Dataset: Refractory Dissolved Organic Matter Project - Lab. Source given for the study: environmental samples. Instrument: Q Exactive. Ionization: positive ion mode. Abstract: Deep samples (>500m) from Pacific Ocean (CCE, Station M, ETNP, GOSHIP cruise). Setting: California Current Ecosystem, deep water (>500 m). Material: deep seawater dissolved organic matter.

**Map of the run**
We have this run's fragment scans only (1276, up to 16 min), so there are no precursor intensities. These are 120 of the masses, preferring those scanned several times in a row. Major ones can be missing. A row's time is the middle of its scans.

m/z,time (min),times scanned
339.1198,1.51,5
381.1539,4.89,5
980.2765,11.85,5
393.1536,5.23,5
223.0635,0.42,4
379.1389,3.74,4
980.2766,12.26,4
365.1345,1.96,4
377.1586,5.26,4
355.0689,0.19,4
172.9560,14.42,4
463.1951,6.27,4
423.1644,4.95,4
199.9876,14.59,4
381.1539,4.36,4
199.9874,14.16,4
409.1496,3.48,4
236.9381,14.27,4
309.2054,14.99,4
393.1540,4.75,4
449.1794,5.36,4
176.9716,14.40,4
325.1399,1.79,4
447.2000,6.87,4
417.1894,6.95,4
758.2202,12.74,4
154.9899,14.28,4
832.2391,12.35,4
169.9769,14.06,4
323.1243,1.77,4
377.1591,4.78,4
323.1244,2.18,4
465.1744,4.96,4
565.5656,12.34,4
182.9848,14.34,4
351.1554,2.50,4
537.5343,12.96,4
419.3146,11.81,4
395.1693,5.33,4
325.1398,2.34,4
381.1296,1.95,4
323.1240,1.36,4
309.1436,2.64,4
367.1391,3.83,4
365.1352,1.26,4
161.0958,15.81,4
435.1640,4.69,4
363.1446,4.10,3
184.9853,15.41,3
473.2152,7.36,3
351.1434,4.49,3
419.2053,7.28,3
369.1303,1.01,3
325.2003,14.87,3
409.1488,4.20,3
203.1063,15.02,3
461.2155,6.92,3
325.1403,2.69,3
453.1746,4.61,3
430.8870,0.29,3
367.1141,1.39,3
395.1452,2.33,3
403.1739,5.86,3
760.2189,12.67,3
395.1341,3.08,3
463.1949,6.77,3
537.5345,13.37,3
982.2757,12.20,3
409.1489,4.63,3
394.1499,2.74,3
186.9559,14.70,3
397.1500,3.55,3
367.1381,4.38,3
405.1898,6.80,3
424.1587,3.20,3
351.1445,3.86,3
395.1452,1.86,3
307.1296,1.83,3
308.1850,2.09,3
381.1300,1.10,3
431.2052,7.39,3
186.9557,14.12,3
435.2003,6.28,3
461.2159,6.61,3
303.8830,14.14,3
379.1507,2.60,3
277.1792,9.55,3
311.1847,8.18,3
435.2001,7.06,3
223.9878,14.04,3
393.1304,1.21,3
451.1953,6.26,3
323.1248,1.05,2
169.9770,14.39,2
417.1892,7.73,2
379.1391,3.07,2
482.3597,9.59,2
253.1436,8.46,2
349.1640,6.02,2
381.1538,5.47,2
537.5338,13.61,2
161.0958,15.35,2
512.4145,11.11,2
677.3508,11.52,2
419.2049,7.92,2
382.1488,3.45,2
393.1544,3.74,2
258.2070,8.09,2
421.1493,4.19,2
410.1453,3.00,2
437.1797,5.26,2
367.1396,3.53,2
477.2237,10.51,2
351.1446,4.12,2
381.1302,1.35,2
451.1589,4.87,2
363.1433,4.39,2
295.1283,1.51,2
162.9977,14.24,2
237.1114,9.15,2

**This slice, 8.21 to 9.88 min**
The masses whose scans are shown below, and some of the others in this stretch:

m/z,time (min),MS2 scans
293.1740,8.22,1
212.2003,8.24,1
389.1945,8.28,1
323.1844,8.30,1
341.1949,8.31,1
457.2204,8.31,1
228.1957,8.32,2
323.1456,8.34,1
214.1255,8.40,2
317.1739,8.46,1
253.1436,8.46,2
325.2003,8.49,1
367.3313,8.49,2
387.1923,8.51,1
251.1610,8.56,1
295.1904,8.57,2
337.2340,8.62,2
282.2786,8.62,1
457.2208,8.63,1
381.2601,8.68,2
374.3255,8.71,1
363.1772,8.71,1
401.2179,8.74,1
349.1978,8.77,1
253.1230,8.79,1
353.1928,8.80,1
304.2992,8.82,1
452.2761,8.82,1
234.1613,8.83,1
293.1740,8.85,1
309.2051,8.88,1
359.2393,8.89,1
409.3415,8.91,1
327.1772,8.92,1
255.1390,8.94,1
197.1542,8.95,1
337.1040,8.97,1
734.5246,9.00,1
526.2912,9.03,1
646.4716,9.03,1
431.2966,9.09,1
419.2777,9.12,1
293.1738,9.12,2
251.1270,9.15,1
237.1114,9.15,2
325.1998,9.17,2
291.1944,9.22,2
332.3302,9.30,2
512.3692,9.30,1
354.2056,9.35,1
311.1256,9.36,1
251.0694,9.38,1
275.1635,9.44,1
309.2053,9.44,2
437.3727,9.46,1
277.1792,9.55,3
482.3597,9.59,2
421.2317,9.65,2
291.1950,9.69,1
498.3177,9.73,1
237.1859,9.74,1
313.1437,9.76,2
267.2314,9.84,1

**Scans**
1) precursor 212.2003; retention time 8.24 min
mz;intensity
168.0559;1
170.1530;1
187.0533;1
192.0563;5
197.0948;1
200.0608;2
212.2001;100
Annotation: Tentative composition C13H26NO+. This spectrum alone may not be enough to confirm it.

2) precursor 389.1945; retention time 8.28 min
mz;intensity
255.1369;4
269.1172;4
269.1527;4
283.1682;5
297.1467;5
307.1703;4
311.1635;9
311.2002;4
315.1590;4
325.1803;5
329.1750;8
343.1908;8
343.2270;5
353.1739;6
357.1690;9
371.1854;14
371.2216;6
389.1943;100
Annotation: Composition C22H29O6+; not identified further. (p = 1.00).
Peak assignments:
389.1943: precursor
357.1690: C21H25O5+ loss of CH4O
353.1739: C22H25O4+ loss of 2 H2O
311.2002: C21H27O2+ loss of CH2O4
311.1635: C20H23O3+ loss of C2H6O3
297.1467: C19H21O3+ loss of C3H8O3
283.1682: C19H23O2+ loss of C3H6O4
269.1527: C18H21O2+ loss of C4H8O4
255.1369: C17H19O2+ loss of C5H10O4

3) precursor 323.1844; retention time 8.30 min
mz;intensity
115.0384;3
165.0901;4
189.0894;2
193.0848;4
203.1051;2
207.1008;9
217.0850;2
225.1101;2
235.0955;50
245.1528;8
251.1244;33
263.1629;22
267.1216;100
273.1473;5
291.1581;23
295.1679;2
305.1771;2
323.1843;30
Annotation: Likely formula C18H26O5 ([M+H]+, ion C18H27O5+). (p = 0.85).
Peak assignments:
323.1843: precursor
291.1581: C17H23O4+ loss of CH4O
273.1473: C17H21O3+
267.1216: C14H19O5+ loss of C4H8
263.1629: C16H23O3+ loss of C2H4O2
245.1528: C16H21O2+ loss of C2H6O3
235.0955: C13H15O4+ loss of C5H12O
207.1008: C12H15O3+ loss of C6H12O2

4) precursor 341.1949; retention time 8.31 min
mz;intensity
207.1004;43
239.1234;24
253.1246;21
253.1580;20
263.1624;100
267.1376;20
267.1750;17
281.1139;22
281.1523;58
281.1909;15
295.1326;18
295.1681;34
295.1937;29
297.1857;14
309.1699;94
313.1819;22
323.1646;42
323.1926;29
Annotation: Tentative composition C18H29O6+.

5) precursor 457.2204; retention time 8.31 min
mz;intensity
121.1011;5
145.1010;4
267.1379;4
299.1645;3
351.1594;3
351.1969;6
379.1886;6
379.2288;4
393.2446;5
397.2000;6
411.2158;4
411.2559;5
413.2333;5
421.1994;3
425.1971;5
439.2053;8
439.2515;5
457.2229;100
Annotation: Tentative composition C26H33O7+. (p = 0.81).
Peak assignments:
457.2229: precursor
421.1994: C26H29O5+ loss of 2 H2O
411.2158: C25H31O5+ loss of CH2O2
397.2000: C24H29O5+ loss of C2H4O2
379.1886: C24H27O4+ loss of C2H6O3
145.1010: C11H13+
121.1011: C9H13+

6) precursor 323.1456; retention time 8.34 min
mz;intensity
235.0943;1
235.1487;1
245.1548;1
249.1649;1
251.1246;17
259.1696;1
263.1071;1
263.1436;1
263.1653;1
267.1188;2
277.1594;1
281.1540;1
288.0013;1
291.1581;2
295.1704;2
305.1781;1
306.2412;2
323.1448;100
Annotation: Tentative composition C15H24NaO6+. This scan alone may not settle the call. (p = 0.72).
Peak assignments:
323.1448: precursor
267.1188: C12H20NaO5+ loss of C3H4O
251.1246: C12H20NaO4+ loss of C3H4O2

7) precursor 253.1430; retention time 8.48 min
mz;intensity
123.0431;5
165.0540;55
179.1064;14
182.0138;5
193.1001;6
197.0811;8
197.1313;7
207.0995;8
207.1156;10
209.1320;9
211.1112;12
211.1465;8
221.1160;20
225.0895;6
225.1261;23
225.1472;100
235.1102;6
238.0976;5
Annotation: Neutral losses: CO to 225.1472, CH4O to 221.1160. Ranked ion formulas (unconfirmed): C14H21O4+ 0.59. If right, neutral C14H20O4, [M+H]+. Assuming C14H21O4+: fragment formulas: 225.1472 C13H21O3+, 221.1160 C13H17O3+, 179.1064 C11H15O2+, 165.0540 C9H9O3+, 123.0431 C7H7O2+.

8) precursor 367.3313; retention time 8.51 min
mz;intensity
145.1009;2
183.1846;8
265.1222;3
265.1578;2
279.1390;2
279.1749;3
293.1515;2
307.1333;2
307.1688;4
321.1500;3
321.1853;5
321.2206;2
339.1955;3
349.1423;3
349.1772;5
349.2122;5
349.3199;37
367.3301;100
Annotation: Tentative composition C22H43N2O2+. (p = 0.58).
Peak assignments:
367.3301: precursor
349.3199: C22H41N2O+ loss of H2O
183.1846: C11H23N2+ loss of C11H20O2
145.1009: C11H13+

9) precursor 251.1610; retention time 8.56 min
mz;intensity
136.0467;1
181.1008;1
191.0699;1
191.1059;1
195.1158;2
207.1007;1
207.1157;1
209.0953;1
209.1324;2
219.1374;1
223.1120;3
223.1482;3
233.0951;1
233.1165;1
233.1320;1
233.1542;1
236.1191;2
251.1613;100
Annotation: Unassigned.

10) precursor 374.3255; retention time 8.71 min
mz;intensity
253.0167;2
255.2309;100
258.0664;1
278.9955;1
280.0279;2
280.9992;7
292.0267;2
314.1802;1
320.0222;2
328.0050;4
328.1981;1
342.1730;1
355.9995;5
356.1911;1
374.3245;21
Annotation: Composition C21H44NO4+; not identified further. This scan alone may not settle the call. (p = 0.95).
Peak assignments:
374.3245: precursor
255.2309: C16H31O2+ loss of C5H13NO2

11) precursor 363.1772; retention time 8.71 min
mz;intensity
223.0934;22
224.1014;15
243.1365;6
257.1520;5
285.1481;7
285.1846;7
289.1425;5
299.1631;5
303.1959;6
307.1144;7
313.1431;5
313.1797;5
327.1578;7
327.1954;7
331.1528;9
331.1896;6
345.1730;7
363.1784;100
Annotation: Tentative composition C18H28NaO6+. This ion alone may not settle the call. (p = 0.53).
Peak assignments:
363.1784: precursor
307.1144: C14H20NaO6+ loss of C4H8
289.1425: C17H21O4+
285.1481: C18H21O3+
257.1520: C17H21O2+
243.1365: C16H19O2+
223.0934: C10H16NaO4+ loss of C8H12O2

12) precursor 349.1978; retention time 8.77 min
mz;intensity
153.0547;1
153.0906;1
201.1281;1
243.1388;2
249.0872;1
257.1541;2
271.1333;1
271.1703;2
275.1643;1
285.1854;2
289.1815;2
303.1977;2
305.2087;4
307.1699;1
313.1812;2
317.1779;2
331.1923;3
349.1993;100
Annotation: Neutral losses: CO2 to 305.2087. Fragments with one fitting formula: 153.0906 C9H13O2+.

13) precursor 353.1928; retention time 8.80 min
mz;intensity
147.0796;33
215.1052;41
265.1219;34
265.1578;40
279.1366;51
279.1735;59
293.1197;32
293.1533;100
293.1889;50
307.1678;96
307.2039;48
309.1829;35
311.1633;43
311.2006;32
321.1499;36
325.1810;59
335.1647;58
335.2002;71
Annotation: Tentative composition C17H30NaO6+. This ion alone may not settle the call.

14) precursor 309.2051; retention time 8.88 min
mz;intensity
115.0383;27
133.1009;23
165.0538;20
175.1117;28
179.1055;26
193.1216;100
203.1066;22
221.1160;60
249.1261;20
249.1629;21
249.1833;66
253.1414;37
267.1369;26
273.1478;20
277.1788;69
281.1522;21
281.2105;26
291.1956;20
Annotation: Likely formula C18H28O4 ([M+H]+, ion C18H29O4+). (p = 0.72).
Peak assignments:
281.2105: C17H29O3+ loss of CO
277.1788: C17H25O3+ loss of CH4O
253.1414: C14H21O4+ loss of C4H8
249.1833: C16H25O2+ loss of C2H4O2
221.1160: C13H17O3+ loss of C5H12O
193.1216: C12H17O2+ loss of C6H12O2
179.1055: C11H15O2+ loss of C7H14O2
175.1117: C12H15O+ loss of C6H14O3
165.0538: C9H9O3+ loss of C9H20O
133.1009: C10H13+ loss of C8H16O4
115.0383: C5H7O3+ loss of C13H22O

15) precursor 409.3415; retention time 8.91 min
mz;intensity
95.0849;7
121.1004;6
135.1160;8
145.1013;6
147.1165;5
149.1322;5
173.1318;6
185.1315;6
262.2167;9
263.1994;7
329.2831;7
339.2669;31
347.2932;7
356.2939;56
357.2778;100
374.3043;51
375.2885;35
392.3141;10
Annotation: Tentative composition C24H45N2O3+.

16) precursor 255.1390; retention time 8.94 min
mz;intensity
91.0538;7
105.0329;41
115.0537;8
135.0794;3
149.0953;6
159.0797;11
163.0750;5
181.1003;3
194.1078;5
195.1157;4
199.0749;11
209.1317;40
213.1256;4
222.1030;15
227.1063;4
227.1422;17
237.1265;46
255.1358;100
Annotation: Fragments with one fitting formula: 149.0953 C10H13O+, 115.0537 C9H7+, 91.0538 C7H7+. Often a marker: 91.0538 (benzyl or tropylium); isomers are possible.

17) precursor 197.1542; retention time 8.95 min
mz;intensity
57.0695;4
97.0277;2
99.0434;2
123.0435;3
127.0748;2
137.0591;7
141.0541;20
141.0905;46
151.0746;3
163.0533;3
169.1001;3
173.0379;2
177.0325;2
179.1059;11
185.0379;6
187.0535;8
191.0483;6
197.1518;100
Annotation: Neutral losses: C4H8 to 141.0905. Fragments with one fitting formula: 141.0905 C8H13O2+, 57.0695 C4H9+.

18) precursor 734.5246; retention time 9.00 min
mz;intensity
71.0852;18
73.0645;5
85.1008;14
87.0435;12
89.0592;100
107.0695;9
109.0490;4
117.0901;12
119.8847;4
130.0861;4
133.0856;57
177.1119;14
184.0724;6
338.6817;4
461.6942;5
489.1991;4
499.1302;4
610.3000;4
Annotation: Tentatively CCCCCCCCCOCCOCCOCCOCCOCCOCCOCCOCCOCCOCCOCCOCCOCCO or a related isomer (C35H72O14, [M+NH4]+). (p = 0.52). Likely class: Organooxygen compounds.
Peak assignments:
177.1119: C8H17O4+
133.0856: C6H13O3+
117.0901: C6H13O2+
107.0695: C4H11O3+
89.0592: C4H9O2+
87.0435: C4H7O2+
85.1008: C6H13+
73.0645: C4H9O+
71.0852: C5H11+
Ranked candidates for C35H72O14 [M+NH4]+:
CCCCCCCCCOCCOCCOCCOCCOCCOCCOCCOCCOCCOCCOCCOCCOCCO 40%
something else 60%

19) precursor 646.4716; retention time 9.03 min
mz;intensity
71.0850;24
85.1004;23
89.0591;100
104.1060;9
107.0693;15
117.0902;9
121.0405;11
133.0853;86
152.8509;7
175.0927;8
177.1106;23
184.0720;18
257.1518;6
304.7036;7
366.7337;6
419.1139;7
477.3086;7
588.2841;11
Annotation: Likely formula C31H64O12 ([M+NH4]+, ion C31H68NO12+). (p = 0.87). Likely class: Organooxygen compounds.
Peak assignments:
257.1518: C17H21O2+
177.1106: C8H17O4+
133.0853: C6H13O3+
117.0902: C6H13O2+
107.0693: C4H11O3+
89.0591: C4H9O2+
85.1004: C6H13+
71.0850: C5H11+
Ranked candidates for C31H64O12 [M+NH4]+:
CCCCCCCCCOCCOCCOCCOCCOCCOCCOCCOCCOCCOCCOCCO 46%
something else 54%

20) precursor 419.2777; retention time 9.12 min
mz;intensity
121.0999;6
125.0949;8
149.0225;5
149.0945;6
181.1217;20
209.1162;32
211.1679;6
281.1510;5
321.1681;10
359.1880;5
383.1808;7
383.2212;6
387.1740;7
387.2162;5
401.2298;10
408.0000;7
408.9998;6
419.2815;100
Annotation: Ranked ion formulas (unconfirmed): C25H39O5+ 0.23.

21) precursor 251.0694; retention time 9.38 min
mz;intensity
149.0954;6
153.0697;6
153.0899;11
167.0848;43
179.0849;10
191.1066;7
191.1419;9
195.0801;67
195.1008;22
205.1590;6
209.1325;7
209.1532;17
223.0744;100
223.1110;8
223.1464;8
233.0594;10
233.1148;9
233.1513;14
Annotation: Neutral losses: CO to 223.0744. Ranked ion formulas (unconfirmed): C16H11O3+ 0.93. Assuming C16H11O3+: peaks explained: 233.0594 C16H9O2+, 223.0744 C15H11O2+, 195.0801 C14H11O+, 179.0849 C14H11+, 167.0848 C13H11+, 153.0697 C12H9+.

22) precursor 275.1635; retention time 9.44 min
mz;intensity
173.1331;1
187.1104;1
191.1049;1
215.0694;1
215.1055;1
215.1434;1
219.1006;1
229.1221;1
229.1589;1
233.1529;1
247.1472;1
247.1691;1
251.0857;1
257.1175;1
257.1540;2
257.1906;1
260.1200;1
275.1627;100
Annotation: Composition C17H23O3+; not identified further.

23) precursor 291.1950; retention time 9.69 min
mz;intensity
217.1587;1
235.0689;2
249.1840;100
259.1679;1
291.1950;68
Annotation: Likely formula C18H26O3 ([M+H]+, ion C18H27O3+). (p = 0.73).
Peak assignments:
291.1950: precursor
249.1840: C16H25O2+ loss of C2H2O
Ranked candidates for C18H26O3 [M+H]+:
COc1cc(C)c(OC(C)=O)c2c1C(C)CCC2C(C)C 13%
something else 87%

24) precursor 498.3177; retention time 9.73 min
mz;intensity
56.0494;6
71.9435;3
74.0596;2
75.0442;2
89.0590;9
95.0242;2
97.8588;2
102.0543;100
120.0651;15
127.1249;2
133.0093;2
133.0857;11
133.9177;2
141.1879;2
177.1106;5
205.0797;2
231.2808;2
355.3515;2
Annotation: Ranked ion formulas (unconfirmed): C23H49NO8P+ 0.58. If right, neutral C23H48NO8P, [M+H]+. Assuming C23H49NO8P+: assigned ions: 177.1106 C8H17O4+, 133.0857 C6H13O3+, 120.0651 C4H10NO3+, 102.0543 C4H8NO2+, 89.0590 C4H9O2+, 56.0494 C3H6N+.

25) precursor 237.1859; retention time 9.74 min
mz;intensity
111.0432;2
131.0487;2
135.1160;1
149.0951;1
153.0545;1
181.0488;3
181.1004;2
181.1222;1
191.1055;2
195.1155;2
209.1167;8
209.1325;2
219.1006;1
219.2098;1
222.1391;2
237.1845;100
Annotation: Neutral losses: C4H8 to 181.1222. Fragments with one fitting formula: 149.0951 C10H13O+, 135.1160 C10H15+, 111.0432 C6H7O2+.

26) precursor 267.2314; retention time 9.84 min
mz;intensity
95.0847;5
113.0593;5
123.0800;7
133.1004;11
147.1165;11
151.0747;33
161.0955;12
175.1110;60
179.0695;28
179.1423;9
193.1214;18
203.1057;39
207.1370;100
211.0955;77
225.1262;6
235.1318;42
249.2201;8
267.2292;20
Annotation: Fragments with one fitting formula: 123.0800 C8H11O+.

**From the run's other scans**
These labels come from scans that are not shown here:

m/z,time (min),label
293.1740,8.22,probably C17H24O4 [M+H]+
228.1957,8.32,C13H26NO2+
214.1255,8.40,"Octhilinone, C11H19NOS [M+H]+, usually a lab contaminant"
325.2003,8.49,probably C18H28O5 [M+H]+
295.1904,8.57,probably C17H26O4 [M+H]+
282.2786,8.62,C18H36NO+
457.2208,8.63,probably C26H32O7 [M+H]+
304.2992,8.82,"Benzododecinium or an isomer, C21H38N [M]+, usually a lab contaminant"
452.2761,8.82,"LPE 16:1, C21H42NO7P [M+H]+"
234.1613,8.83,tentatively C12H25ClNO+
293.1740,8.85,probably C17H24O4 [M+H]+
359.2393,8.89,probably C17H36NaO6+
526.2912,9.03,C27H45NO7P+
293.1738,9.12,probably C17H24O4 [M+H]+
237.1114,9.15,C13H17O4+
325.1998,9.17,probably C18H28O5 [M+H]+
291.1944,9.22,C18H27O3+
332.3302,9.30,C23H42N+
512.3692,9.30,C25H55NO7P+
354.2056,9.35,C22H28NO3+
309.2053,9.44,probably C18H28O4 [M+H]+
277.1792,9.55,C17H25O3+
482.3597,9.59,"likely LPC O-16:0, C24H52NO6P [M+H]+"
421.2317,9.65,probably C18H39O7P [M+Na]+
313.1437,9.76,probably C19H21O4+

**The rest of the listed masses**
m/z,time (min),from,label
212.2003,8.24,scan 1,tentatively C13H26NO+
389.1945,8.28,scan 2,C22H29O6+
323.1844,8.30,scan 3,probably C18H26O5 [M+H]+
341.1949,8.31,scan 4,tentatively C18H29O6+
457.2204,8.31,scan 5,tentatively C26H33O7+
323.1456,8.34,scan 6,tentatively C15H24NaO6+
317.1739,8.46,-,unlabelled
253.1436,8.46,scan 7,unlabelled
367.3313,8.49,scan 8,tentatively C22H43N2O2+
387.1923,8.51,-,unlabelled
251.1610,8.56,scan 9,unlabelled
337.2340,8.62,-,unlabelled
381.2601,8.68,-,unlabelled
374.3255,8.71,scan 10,probably C21H44NO4+
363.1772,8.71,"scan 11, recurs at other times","tentatively C18H28NaO6+ (perhaps background, or a peak's tail)"
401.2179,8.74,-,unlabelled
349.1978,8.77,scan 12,unlabelled
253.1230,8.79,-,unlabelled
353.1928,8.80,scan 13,tentatively C17H30NaO6+
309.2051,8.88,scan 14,probably C18H28O4 [M+H]+
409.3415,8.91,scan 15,tentatively C24H45N2O3+
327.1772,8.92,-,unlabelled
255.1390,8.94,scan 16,unlabelled
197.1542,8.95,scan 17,unlabelled
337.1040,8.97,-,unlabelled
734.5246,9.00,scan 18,"tentatively CCCCCCCCCOCCOCCOCCOCCOCCOCCOCCOCCOCCOCCOCCOCCOCCO or an isomer, C35H72O14 [M+NH4]+, usually a lab contaminant"
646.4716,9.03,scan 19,probably C31H64O12 [M+NH4]+
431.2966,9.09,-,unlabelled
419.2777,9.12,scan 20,unlabelled
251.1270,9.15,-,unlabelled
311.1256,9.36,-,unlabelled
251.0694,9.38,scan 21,unlabelled
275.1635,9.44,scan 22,probably C17H23O3+
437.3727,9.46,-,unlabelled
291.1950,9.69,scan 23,probably C18H26O3 [M+H]+
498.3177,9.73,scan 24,unlabelled
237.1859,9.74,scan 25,unlabelled
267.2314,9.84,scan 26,unlabelled